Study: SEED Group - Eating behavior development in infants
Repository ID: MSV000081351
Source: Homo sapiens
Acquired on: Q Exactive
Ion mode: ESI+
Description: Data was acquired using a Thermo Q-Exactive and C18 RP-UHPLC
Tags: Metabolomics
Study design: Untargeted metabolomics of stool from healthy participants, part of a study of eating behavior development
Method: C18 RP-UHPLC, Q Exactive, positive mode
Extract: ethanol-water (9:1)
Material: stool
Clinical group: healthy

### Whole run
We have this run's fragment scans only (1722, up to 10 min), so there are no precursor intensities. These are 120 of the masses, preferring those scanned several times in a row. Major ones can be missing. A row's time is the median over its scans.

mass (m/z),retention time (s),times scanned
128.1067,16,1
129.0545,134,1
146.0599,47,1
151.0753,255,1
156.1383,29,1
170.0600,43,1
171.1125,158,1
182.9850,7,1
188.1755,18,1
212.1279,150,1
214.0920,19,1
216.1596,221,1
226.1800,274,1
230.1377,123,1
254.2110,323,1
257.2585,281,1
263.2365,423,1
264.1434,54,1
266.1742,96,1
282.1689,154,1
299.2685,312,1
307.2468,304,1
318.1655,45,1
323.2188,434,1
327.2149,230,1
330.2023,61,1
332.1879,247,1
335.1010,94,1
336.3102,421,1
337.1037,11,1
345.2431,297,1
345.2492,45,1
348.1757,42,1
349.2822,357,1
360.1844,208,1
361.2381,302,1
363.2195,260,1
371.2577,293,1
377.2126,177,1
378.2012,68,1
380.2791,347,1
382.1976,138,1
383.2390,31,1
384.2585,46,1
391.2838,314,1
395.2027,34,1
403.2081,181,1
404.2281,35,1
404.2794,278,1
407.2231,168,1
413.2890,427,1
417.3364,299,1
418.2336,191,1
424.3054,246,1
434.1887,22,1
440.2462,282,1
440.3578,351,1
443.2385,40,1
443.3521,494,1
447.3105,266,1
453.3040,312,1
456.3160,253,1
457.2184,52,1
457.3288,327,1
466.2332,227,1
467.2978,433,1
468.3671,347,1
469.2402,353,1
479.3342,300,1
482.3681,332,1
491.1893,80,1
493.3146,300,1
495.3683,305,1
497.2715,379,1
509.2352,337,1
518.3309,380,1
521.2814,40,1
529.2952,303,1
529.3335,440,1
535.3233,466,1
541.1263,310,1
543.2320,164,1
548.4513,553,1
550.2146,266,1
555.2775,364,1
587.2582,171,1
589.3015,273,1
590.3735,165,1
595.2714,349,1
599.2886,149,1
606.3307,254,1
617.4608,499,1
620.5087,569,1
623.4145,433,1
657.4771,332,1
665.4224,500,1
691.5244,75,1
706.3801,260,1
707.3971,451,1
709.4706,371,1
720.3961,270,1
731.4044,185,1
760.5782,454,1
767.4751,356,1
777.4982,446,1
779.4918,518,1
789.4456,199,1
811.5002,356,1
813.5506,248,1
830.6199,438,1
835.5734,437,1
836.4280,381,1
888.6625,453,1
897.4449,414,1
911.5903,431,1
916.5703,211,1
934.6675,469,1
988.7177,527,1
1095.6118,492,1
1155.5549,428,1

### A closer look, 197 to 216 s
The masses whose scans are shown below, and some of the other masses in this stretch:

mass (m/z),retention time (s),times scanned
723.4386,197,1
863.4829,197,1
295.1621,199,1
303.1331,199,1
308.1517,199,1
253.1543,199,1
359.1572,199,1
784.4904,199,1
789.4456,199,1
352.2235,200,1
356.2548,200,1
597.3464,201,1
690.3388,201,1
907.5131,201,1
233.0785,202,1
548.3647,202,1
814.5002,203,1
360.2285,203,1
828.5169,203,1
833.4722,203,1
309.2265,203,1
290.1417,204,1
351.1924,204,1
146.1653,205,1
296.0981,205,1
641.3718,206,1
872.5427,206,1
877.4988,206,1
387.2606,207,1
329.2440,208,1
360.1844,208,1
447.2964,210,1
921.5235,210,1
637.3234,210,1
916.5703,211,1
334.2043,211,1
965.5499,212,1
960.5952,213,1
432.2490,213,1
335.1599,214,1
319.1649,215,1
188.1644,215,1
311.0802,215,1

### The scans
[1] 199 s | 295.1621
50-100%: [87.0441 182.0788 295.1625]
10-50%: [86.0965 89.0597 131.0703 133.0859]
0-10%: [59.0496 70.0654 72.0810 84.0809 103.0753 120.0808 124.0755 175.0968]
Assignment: Small ions: 131.0703 C6H11O3+, 103.0753 C5H11O2+, 89.0597 C4H9O2+, 87.0441 C4H7O2+, 86.0965 C5H12N+, 84.0809 C5H10N+, 72.0810 C4H10N+, 70.0654 C4H8N+, 59.0496 C3H7O+. Commonly read as 89.0597 (polyethylene glycol unit), 86.0965 (leucine or isoleucine immonium), though other structures fit. Tentative formulas, best first: C13H24N2NaO4+ 0.12. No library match.

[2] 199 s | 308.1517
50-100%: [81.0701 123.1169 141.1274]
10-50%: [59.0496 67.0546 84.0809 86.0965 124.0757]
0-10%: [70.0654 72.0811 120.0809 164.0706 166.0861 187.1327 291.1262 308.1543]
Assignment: Composition C13H26NO5S+; not identified further.
Annotated peaks:
  59.0496 = C3H7O+
  67.0546 = C5H7+
  70.0654 = C4H8N+
  72.0811 = C4H10N+
  81.0701 = C6H9+
  84.0809 = C5H10N+
  86.0965 = C5H12N+
  120.0809 = C8H10N+
  123.1169 = C9H15+
  124.0757 = C7H10NO+
  141.1274 = C9H17O+
  164.0706 = C9H10NO2+
  166.0861 = C9H12NO2+
  187.1327 = C10H19O3+
  291.1262 = C13H23O5S+ (NH3 lost)
  308.1543 = precursor

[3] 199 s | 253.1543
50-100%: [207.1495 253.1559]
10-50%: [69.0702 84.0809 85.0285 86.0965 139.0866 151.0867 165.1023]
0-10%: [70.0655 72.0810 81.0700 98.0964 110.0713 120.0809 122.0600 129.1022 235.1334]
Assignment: Ion C13H21N2O3+, likely [M+H]+ of C13H20N2O3; structure open.
Annotated peaks:
  69.0702 = C5H9+
  70.0655 = C4H8N+
  72.0810 = C4H10N+
  81.0700 = C6H9+
  84.0809 = C5H10N+
  85.0285 = C4H5O2+
  86.0965 = C5H12N+
  98.0964 = C6H12N+
  120.0809 = C8H10N+
  122.0600 = C7H8NO+
  129.1022 = C6H13N2O+
  139.0866 = C7H11N2O+
  151.0867 = C8H11N2O+
  165.1023 = C9H13N2O+ (C4H8O2 lost)
  207.1495 = C12H19N2O+ (CH2O2 lost)
  253.1559 = precursor

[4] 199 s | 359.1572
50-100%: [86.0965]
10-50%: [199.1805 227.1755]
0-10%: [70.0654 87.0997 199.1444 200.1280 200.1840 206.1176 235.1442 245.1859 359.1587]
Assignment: Ion C17H24N2NaO5+, likely [M+Na]+ of C17H24N2O5; structure open.
Annotated peaks:
  70.0654 = C4H8N+
  86.0965 = C5H12N+
  199.1444 = C10H19N2O2+
  200.1280 = C10H18NO3+
  206.1176 = C12H16NO2+
  235.1442 = C13H19N2O2+
  359.1587 = precursor

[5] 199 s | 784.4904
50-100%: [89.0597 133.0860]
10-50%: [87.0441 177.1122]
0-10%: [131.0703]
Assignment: [M+NH4]+ of C34H70O18, probably HO-PEG17-OH, OCCOCCOCCOCCOCCOCCOCCOCCOCCOCCOCCOCCOCCOCCOCCOCCOCCO. Likely class: Organooxygen compounds.
Candidates for C34H70O18 [M+NH4]+, with the chance of each:
  HO-PEG17-OH, OCCOCCOCCOCCOCCOCCOCCOCCOCCOCCOCCOCCOCCOCCOCCOCCOCCO 0.87
  not listed 0.13
Annotated peaks:
  87.0441 = C4H7O2+
  89.0597 = C4H9O2+
  131.0703 = C6H11O3+
  177.1122 = C8H17O4+

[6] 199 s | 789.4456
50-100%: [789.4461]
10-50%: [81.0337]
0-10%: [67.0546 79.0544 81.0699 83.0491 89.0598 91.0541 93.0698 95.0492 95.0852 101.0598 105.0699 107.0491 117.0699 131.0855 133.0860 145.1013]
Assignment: Appears at about the same time as scan 5, and the two masses fit one molecule, C34H70O18, as [M+NH4]+ there and [M+Na]+ here. [M+Na]+ of C34H70O18, probably HO-PEG17-OH, OCCOCCOCCOCCOCCOCCOCCOCCOCCOCCOCCOCCOCCOCCOCCOCCOCCO. This ion alone may not settle the call.
Annotated peaks:
  67.0546 = C5H7+
  79.0544 = C6H7+
  81.0337 = C5H5O+
  81.0699 = C6H9+
  83.0491 = C5H7O+
  89.0598 = C4H9O2+
  91.0541 = C7H7+
  93.0698 = C7H9+
  95.0492 = C6H7O+
  95.0852 = C7H11+
  101.0598 = C5H9O2+
  105.0699 = C8H9+
  107.0491 = C7H7O+
  117.0699 = C9H9+
  131.0855 = C10H11+
  145.1013 = C11H13+
  789.4461 = precursor

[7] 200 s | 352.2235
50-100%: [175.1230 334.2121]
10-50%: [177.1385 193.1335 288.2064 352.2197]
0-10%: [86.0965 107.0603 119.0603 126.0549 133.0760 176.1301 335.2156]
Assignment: Ion C18H30N3O4+, likely [M+H]+ of C18H29N3O4; structure open.
Annotated peaks:
  86.0965 = C5H12N+
  107.0603 = C6H7N2+
  119.0603 = C7H7N2+
  126.0549 = C6H8NO2+
  175.1230 = C11H15N2+
  177.1385 = C11H17N2+
  193.1335 = C11H17N2O+
  288.2064 = C17H26N3O+ (CH2O2 + H2O lost)
  334.2121 = C18H28N3O3+ (H2O lost)
  352.2197 = precursor

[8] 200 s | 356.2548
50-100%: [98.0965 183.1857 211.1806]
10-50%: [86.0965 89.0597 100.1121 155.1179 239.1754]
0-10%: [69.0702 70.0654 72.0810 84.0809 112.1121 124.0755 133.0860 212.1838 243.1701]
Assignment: Best ion formula, uncertain: C18H34N3O4+.
Annotated peaks:
  69.0702 = C5H9+
  70.0654 = C4H8N+
  72.0810 = C4H10N+
  84.0809 = C5H10N+
  86.0965 = C5H12N+
  98.0965 = C6H12N+
  100.1121 = C6H14N+
  112.1121 = C7H14N+
  124.0755 = C7H10NO+
  155.1179 = C8H15N2O+
  183.1857 = C11H23N2+
  211.1806 = C12H23N2O+
  239.1754 = C13H23N2O2+
  243.1701 = C12H23N2O3+

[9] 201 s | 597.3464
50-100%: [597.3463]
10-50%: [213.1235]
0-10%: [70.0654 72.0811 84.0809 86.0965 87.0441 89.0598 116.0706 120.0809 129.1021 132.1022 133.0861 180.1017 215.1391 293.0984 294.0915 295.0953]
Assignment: Small ions: 132.1022 C6H14NO2+, 129.1021 C6H13N2O+, 120.0809 C8H10N+, 116.0706 C5H10NO2+, 89.0598 C4H9O2+, 87.0441 C4H7O2+, 86.0965 C5H12N+, 84.0809 C5H10N+, 72.0811 C4H10N+, 70.0654 C4H8N+. Commonly read as 120.0809 (phenylalanine immonium), 89.0598 (polyethylene glycol unit), 86.0965 (leucine or isoleucine immonium), though other structures fit. Formula: undetermined. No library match.

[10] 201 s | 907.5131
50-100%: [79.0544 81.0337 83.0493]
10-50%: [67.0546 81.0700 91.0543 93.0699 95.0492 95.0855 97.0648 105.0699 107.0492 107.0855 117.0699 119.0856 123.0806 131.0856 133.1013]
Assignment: Small ions: 131.0856 C10H11+, 123.0806 C8H11O+, 119.0856 C9H11+, 117.0699 C9H9+, 107.0855 C8H11+, 107.0492 C7H7O+, 105.0699 C8H9+, 97.0648 C6H9O+, 95.0855 C7H11+, 95.0492 C6H7O+, 93.0699 C7H9+, 91.0543 C7H7+, 83.0493 C5H7O+, 81.0700 C6H9+, 81.0337 C5H5O+, 79.0544 C6H7+, 67.0546 C5H7+. Commonly read as 91.0543 (benzyl or tropylium), though other structures fit. Formula: undetermined. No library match.

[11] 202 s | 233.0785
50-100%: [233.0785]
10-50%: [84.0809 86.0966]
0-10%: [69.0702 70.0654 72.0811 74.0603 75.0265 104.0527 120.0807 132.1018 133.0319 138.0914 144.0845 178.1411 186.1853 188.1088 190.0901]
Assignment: Small ions: 86.0966 C5H12N+, 84.0809 C5H10N+, 74.0603 C3H8NO+, 72.0811 C4H10N+, 70.0654 C4H8N+, 69.0702 C5H9+. Commonly read as 86.0966 (leucine or isoleucine immonium), 84.0809 (lysine or pipecolate immonium), though other structures fit. Formula: undetermined. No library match.

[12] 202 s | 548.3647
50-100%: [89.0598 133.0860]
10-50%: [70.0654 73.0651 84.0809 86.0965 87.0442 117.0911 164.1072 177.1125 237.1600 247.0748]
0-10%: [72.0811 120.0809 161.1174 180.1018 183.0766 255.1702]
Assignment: Composition C24H54NO12+; not identified further. Likely class: Organooxygen compounds. A better scan would help confirm this.
Annotated peaks:
  73.0651 = C4H9O+
  87.0442 = C4H7O2+
  89.0598 = C4H9O2+
  117.0911 = C6H13O2+
  161.1174 = C8H17O3+
  164.1072 = C10H14NO+
  177.1125 = C8H17O4+
  180.1018 = C10H14NO2+

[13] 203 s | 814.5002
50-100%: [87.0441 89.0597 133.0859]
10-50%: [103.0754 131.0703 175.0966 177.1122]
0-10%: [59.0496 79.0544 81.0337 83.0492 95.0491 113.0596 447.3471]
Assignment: Ion C35H76NO19+, likely [M+NH4]+ of C35H72O19; structure open. A better scan would help confirm this.
Candidates for C35H72O19 [M+NH4]+, with the chance of each:
  OCCOCCOCCOCCOCCOCCOCCOCCOCCOCCOCCOCCOCCOCCOCCOCCOCC(O)CO (in silico) 0.06
  OCCOCCOCCOCCOCC(COCCOCCOCCO)(COCCOCCOCCOCCO)COCCOCCOCCOCCO 0.04
  not listed 0.90
Annotated peaks:
  59.0496 = C3H7O+
  79.0544 = C6H7+
  81.0337 = C5H5O+
  83.0492 = C5H7O+
  87.0441 = C4H7O2+
  89.0597 = C4H9O2+
  95.0491 = C6H7O+
  103.0754 = C5H11O2+
  113.0596 = C6H9O2+
  131.0703 = C6H11O3+
  175.0966 = C8H15O4+
  177.1122 = C8H17O4+
  447.3471 = C28H47O4+

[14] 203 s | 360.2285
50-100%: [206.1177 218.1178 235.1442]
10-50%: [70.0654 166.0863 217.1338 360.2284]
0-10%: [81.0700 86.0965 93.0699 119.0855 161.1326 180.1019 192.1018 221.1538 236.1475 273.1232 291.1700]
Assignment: Best ion formula, uncertain: C20H30N3O3+.
Annotated peaks:
  70.0654 = C4H8N+
  81.0700 = C6H9+
  86.0965 = C5H12N+
  93.0699 = C7H9+
  119.0855 = C9H11+
  161.1326 = C12H17+
  166.0863 = C9H12NO2+
  180.1019 = C10H14NO2+
  192.1018 = C11H14NO2+
  206.1177 = C12H16NO2+
  217.1338 = C13H17N2O+
  218.1178 = C13H16NO2+
  221.1538 = C14H21O2+
  235.1442 = C13H19N2O2+
  273.1232 = C15H17N2O3+ (C5H13N lost)
  291.1700 = C16H23N2O3+ (C4H7N lost)
  360.2284 = precursor

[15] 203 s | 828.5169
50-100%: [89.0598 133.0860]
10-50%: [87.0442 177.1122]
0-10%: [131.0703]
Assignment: [M+NH4]+ of C36H74O19, probably OCCOCCOCCOCCOCCOCCOCCOCCOCCOCCOCCOCCOCCOCCOCCOCCOCCOCCO. Likely class: Organooxygen compounds.
Candidates for C36H74O19 [M+NH4]+, with the chance of each:
  OCCOCCOCCOCCOCCOCCOCCOCCOCCOCCOCCOCCOCCOCCOCCOCCOCCOCCO 0.70
  not listed 0.30
Annotated peaks:
  87.0442 = C4H7O2+
  89.0598 = C4H9O2+
  131.0703 = C6H11O3+
  177.1122 = C8H17O4+

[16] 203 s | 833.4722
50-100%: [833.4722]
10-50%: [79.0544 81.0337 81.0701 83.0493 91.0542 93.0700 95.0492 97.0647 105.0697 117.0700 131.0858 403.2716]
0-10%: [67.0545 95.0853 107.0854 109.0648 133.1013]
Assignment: Elutes with scan 15, and the two masses fit one molecule, C36H74O19, as [M+NH4]+ there and [M+Na]+ here. Tentatively OCCOCCOCCOCCOCCOCCOCCOCCOCCOCCOCCOCCOCCOCCOCCOCCOCCOCCO (C36H74O19, [M+Na]+). This ion alone may not settle the call.
Annotated peaks:
  67.0545 = C5H7+
  79.0544 = C6H7+
  81.0337 = C5H5O+
  81.0701 = C6H9+
  83.0493 = C5H7O+
  91.0542 = C7H7+
  93.0700 = C7H9+
  95.0492 = C6H7O+
  95.0853 = C7H11+
  97.0647 = C6H9O+
  105.0697 = C8H9+
  107.0854 = C8H11+
  109.0648 = C7H9O+
  117.0700 = C9H9+
  131.0858 = C10H11+
  833.4722 = precursor

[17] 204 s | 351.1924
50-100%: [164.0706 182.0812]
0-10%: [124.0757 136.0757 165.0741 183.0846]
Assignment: Small ions: 136.0757 C8H10NO+, 124.0757 C7H10NO+. Tentative formulas, best first: C18H27N2O5+ 0.09. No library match.

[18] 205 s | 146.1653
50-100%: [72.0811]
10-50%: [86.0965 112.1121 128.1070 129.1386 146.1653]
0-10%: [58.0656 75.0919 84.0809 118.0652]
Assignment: [M+H]+ of C7H19N3, probably spermidine, NCCCCNCCCN.
Candidates for C7H19N3 [M+H]+, with the chance of each:
  spermidine, NCCCCNCCCN 0.81
  not listed 0.19
Annotated peaks:
  58.0656 = C3H8N+ (C4H12N2 lost)
  72.0811 = C4H10N+ (C3H10N2 lost)
  75.0919 = C3H11N2+ (C4H9N lost)
  86.0965 = C5H12N+ (C2H8N2 lost)
  129.1386 = C7H17N2+ (NH3 lost)
  146.1653 = precursor

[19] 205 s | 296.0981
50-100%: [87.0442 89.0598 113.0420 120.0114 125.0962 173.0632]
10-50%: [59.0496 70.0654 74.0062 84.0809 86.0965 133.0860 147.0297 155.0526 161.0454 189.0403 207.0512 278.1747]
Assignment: Ion C11H22NO4S2+, likely [M+H]+ of C11H21NO4S2; structure open.
Candidates for C11H21NO4S2 [M+H]+, with the chance of each:
  NC(CSSCCCCCCCC(=O)O)C(=O)O (in silico) 0.15
  not listed 0.85
Annotated peaks:
  59.0496 = C3H7O+
  70.0654 = C4H8N+
  74.0062 = C2H4NS+
  84.0809 = C5H10N+
  86.0965 = C5H12N+
  87.0442 = C4H7O2+
  89.0598 = C4H9O2+
  113.0420 = C6H9S+
  120.0114 = C3H6NO2S+
  125.0962 = C8H13O+
  147.0297 = C6H11S2+
  155.0526 = C8H11OS+
  161.0454 = C7H13S2+
  173.0632 = C8H13O2S+
  189.0403 = C8H13OS2+
  207.0512 = C8H15O2S2+ (C3H7NO2 lost)

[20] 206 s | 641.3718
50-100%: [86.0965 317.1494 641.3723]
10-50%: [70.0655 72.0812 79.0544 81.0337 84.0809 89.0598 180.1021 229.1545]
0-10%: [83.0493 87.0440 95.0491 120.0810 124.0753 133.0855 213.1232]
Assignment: Small ions: 120.0810 C8H10N+, 95.0491 C6H7O+, 89.0598 C4H9O2+, 87.0440 C4H7O2+, 86.0965 C5H12N+, 84.0809 C5H10N+, 83.0493 C5H7O+, 81.0337 C5H5O+, 79.0544 C6H7+, 72.0812 C4H10N+, 70.0655 C4H8N+. Commonly read as 89.0598 (polyethylene glycol unit), 86.0965 (leucine or isoleucine immonium), 84.0809 (lysine or pipecolate immonium), though other structures fit. Formula: undetermined. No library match.

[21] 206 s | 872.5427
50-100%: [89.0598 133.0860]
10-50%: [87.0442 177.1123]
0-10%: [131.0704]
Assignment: [M+NH4]+ of C38H78O20, probably OCCOCCOCCOCCOCCOCCOCCOCCOCCOCCOCCOCCOCCOCCOCCOCCOCCOCCOCCO.
Candidates for C38H78O20 [M+NH4]+, with the chance of each:
  OCCOCCOCCOCCOCCOCCOCCOCCOCCOCCOCCOCCOCCOCCOCCOCCOCCOCCOCCO 0.73
  not listed 0.27
Annotated peaks:
  87.0442 = C4H7O2+
  89.0598 = C4H9O2+
  131.0704 = C6H11O3+
  177.1123 = C8H17O4+

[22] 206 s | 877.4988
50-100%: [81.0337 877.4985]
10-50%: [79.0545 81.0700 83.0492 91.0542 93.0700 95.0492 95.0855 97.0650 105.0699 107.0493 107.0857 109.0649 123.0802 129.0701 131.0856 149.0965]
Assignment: Appears at about the same time as scan 21, and the two masses fit one molecule, C38H78O20, as [M+NH4]+ there and [M+Na]+ here. Tentatively OCCOCCOCCOCCOCCOCCOCCOCCOCCOCCOCCOCCOCCOCCOCCOCCOCCOCCOCCO (C38H78O20, [M+Na]+). Likely class: Organooxygen compounds. This ion alone may not settle the call.
Annotated peaks:
  79.0545 = C6H7+
  81.0337 = C5H5O+
  81.0700 = C6H9+
  83.0492 = C5H7O+
  91.0542 = C7H7+
  93.0700 = C7H9+
  95.0492 = C6H7O+
  95.0855 = C7H11+
  97.0650 = C6H9O+
  105.0699 = C8H9+
  107.0493 = C7H7O+
  107.0857 = C8H11+
  109.0649 = C7H9O+
  123.0802 = C8H11O+
  129.0701 = C10H9+
  131.0856 = C10H11+
  149.0965 = C10H13O+
  877.4985 = precursor

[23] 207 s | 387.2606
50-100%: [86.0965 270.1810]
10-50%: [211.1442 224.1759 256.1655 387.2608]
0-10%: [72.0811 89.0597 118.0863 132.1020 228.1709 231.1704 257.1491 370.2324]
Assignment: Ion C18H35N4O5+, likely [M+H]+ of C18H34N4O5; structure open.
Annotated peaks:
  72.0811 = C4H10N+
  86.0965 = C5H12N+
  118.0863 = C5H12NO2+
  132.1020 = C6H14NO2+
  211.1442 = C11H19N2O2+
  224.1759 = C12H22N3O+
  228.1709 = C11H22N3O2+
  231.1704 = C11H23N2O3+
  256.1655 = C12H22N3O3+
  257.1491 = C12H21N2O4+
  270.1810 = C13H24N3O3+
  370.2324 = C18H32N3O5+ (NH3 lost)
  387.2608 = precursor

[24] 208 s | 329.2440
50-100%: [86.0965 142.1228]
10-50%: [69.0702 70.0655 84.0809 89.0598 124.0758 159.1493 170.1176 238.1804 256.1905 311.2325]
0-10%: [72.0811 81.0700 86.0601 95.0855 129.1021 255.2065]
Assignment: Ion C17H33N2O4+, likely [M+H]+ of C17H32N2O4; structure open.
Annotated peaks:
  69.0702 = C5H9+
  70.0655 = C4H8N+
  72.0811 = C4H10N+
  81.0700 = C6H9+
  84.0809 = C5H10N+
  86.0601 = C4H8NO+
  86.0965 = C5H12N+
  95.0855 = C7H11+
  124.0758 = C7H10NO+
  129.1021 = C6H13N2O+
  142.1228 = C8H16NO+
  159.1493 = C8H19N2O+
  170.1176 = C9H16NO2+
  238.1804 = C14H24NO2+ (C3H9NO2 lost)
  255.2065 = C14H27N2O2+ (C3H6O2 lost)
  256.1905 = C14H26NO3+ (C3H7NO lost)
  311.2325 = C17H31N2O3+ (H2O lost)

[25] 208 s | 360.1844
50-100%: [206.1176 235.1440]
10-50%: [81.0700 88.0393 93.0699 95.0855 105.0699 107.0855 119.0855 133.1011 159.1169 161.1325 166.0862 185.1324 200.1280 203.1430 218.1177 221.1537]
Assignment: Ion C17H30NO5S+, likely [M+H]+ of C17H29NO5S; structure open. A better scan would help confirm this.
Annotated peaks:
  81.0700 = C6H9+
  88.0393 = C3H6NO2+
  93.0699 = C7H9+
  95.0855 = C7H11+
  105.0699 = C8H9+
  107.0855 = C8H11+
  119.0855 = C9H11+
  159.1169 = C12H15+
  161.1325 = C12H17+
  166.0862 = C9H12NO2+
  185.1324 = C14H17+
  200.1280 = C10H18NO3+
  203.1430 = C14H19O+
  206.1176 = C12H16NO2+
  221.1537 = C14H21O2+

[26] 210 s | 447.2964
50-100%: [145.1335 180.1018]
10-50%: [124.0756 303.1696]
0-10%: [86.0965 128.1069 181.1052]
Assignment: Small ions: 145.1335 C7H17N2O+, 128.1069 C7H14NO+, 124.0756 C7H10NO+, 86.0965 C5H12N+. Tentative formulas, best first: C24H39N4O4+ 0.41. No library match.

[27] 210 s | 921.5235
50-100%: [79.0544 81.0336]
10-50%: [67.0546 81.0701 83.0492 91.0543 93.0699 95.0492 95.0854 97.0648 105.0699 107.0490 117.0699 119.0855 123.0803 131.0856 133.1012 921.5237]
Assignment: Small ions: 131.0856 C10H11+, 123.0803 C8H11O+, 119.0855 C9H11+, 117.0699 C9H9+, 107.0490 C7H7O+, 105.0699 C8H9+, 97.0648 C6H9O+, 95.0854 C7H11+, 95.0492 C6H7O+, 93.0699 C7H9+, 91.0543 C7H7+, 83.0492 C5H7O+, 81.0701 C6H9+, 81.0336 C5H5O+, 79.0544 C6H7+, 67.0546 C5H7+. Commonly read as 91.0543 (benzyl or tropylium), though other structures fit. Formula: undetermined. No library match.

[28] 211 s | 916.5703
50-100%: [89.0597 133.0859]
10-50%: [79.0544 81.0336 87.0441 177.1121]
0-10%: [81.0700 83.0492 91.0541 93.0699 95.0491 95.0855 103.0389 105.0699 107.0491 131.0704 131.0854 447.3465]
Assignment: Tentatively OCCOCCOCCOCCOCCOCCOCCOCCOCCOCCOCCOCCOCCOCCOCCOCCOCCOCCOCCOCCO (C40H82O21, [M+NH4]+). A better scan would help confirm this.
Candidates for C40H82O21 [M+NH4]+, with the chance of each:
  OCCOCCOCCOCCOCCOCCOCCOCCOCCOCCOCCOCCOCCOCCOCCOCCOCCOCCOCCOCCO 0.69
  not listed 0.31
Annotated peaks:
  79.0544 = C6H7+
  81.0336 = C5H5O+
  81.0700 = C6H9+
  83.0492 = C5H7O+
  87.0441 = C4H7O2+
  89.0597 = C4H9O2+
  91.0541 = C7H7+
  93.0699 = C7H9+
  95.0491 = C6H7O+
  95.0855 = C7H11+
  103.0389 = C4H7O3+
  105.0699 = C8H9+
  107.0491 = C7H7O+
  131.0704 = C6H11O3+
  131.0854 = C10H11+
  177.1121 = C8H17O4+
  447.3465 = C28H47O4+

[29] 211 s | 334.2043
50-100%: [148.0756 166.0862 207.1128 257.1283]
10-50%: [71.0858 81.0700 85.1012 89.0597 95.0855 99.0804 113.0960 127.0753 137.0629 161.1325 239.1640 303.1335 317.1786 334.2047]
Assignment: Mass differences fit NH3 to 317.1786. Small ions: 161.1325 C12H17+, 127.0753 C7H11O2+, 113.0960 C7H13O+, 99.0804 C6H11O+, 95.0855 C7H11+, 89.0597 C4H9O2+, 85.1012 C6H13+, 81.0700 C6H9+, 71.0858 C5H11+. Commonly read as 89.0597 (polyethylene glycol unit), though other structures fit. Formula: undetermined. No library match.

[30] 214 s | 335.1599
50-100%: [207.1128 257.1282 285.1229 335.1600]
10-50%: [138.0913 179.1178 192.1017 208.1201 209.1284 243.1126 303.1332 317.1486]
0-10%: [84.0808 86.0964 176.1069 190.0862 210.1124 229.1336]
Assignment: Ion C17H23N2O5+, likely [M+H]+ of C17H22N2O5; structure open.
Annotated peaks:
  84.0808 = C5H10N+
  86.0964 = C5H12N+
  138.0913 = C8H12NO+
  176.1069 = C11H14NO+
  179.1178 = C10H15N2O+
  190.0862 = C11H12NO2+
  192.1017 = C11H14NO2+
  207.1128 = C11H15N2O2+
  208.1201 = C11H16N2O2+•
  209.1284 = C11H17N2O2+
  210.1124 = C11H16NO3+
  229.1336 = C14H17N2O+
  243.1126 = C14H15N2O2+ (C3H8O3 lost)
  257.1282 = C15H17N2O2+ (C2H6O3 lost)
  285.1229 = C16H17N2O3+
  303.1332 = C16H19N2O4+ (CH4O lost)
  317.1486 = C17H21N2O4+ (H2O lost)
  335.1600 = precursor

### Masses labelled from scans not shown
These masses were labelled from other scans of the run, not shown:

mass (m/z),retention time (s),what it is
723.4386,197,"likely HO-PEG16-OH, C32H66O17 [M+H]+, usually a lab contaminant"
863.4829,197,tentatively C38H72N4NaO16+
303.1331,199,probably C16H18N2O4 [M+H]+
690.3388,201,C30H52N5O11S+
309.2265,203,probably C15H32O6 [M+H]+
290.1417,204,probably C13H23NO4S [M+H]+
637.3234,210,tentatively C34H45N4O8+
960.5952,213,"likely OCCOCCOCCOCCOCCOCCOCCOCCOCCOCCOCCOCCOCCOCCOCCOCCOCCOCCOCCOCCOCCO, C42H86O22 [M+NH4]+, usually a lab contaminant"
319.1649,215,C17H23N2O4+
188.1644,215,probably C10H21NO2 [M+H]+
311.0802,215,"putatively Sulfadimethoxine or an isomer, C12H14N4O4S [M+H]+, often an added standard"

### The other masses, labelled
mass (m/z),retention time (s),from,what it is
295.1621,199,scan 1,unknown
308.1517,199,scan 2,C13H26NO5S+
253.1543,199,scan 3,probably C13H20N2O3 [M+H]+
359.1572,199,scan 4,probably C17H24N2O5 [M+Na]+
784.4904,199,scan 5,"likely HO-PEG17-OH, C34H70O18 [M+NH4]+, usually a lab contaminant"
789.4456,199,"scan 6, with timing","probably [M+Na]+ of the molecule that gives 784.4904 (likely HO-PEG17-OH), usually a lab contaminant"
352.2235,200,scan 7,probably C18H29N3O4 [M+H]+
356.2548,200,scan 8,tentatively C18H34N3O4+
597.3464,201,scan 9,unknown
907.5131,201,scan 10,unknown
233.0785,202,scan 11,unknown
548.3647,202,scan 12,probably C24H54NO12+
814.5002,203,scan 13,probably C35H72O19 [M+NH4]+
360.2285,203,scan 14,tentatively C20H30N3O3+
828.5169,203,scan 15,"likely OCCOCCOCCOCCOCCOCCOCCOCCOCCOCCOCCOCCOCCOCCOCCOCCOCCOCCO, C36H74O19 [M+NH4]+, usually a lab contaminant"
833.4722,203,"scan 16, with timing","probably [M+Na]+ of the molecule that gives 828.5169 (C36H74O19), usually a lab contaminant"
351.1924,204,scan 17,unknown
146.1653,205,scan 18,"likely spermidine, C7H19N3 [M+H]+"
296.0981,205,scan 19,probably C11H21NO4S2 [M+H]+
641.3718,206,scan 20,unknown
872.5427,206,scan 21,"likely OCCOCCOCCOCCOCCOCCOCCOCCOCCOCCOCCOCCOCCOCCOCCOCCOCCOCCOCCO, C38H78O20 [M+NH4]+, usually a lab contaminant"
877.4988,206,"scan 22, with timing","probably [M+Na]+ of the molecule that gives 872.5427 (C38H78O20), usually a lab contaminant"
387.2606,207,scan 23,probably C18H34N4O5 [M+H]+
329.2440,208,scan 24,probably C17H32N2O4 [M+H]+
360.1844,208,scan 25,probably C17H29NO5S [M+H]+
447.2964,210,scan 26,unknown
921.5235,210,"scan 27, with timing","probably [M+Na]+ of the molecule that gives 916.5703 (C40H82O21), usually a lab contaminant"
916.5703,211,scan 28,"tentatively OCCOCCOCCOCCOCCOCCOCCOCCOCCOCCOCCOCCOCCOCCOCCOCCOCCOCCOCCOCCO, C40H82O21 [M+NH4]+, usually a lab contaminant"
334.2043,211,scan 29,unknown
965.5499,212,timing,"probably [M+Na]+ of the molecule that gives 960.5952 (C42H86O22), usually a lab contaminant"
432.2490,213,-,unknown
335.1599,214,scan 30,probably C17H22N2O5 [M+H]+

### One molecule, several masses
- At 199 s, 2 masses probably come from one molecule, likely HO-PEG17-OH (C34H70O18), usually a lab contaminant: 784.4904 [M+NH4]+ and 789.4456 [M+Na]+.
- At 203 s, 2 masses probably come from one molecule, likely OCCOCCOCCOCCOCCOCCOCCOCCOCCOCCOCCOCCOCCOCCOCCOCCOCCOCCO (C36H74O19), usually a lab contaminant: 828.5169 [M+NH4]+ and 833.4722 [M+Na]+.
- At 206 s, 2 masses probably come from one molecule, likely OCCOCCOCCOCCOCCOCCOCCOCCOCCOCCOCCOCCOCCOCCOCCOCCOCCOCCOCCO (C38H78O20), usually a lab contaminant: 872.5427 [M+NH4]+ and 877.4988 [M+Na]+.
- At 211 s, 2 masses probably come from one molecule, tentatively OCCOCCOCCOCCOCCOCCOCCOCCOCCOCCOCCOCCOCCOCCOCCOCCOCCOCCOCCOCCO (C40H82O21), usually a lab contaminant: 916.5703 [M+NH4]+ and 921.5235 [M+Na]+.
- At 213 s, 2 masses probably come from one molecule, likely OCCOCCOCCOCCOCCOCCOCCOCCOCCOCCOCCOCCOCCOCCOCCOCCOCCOCCOCCOCCOCCO (C42H86O22), usually a lab contaminant: 960.5952 [M+NH4]+ and 965.5499 [M+Na]+.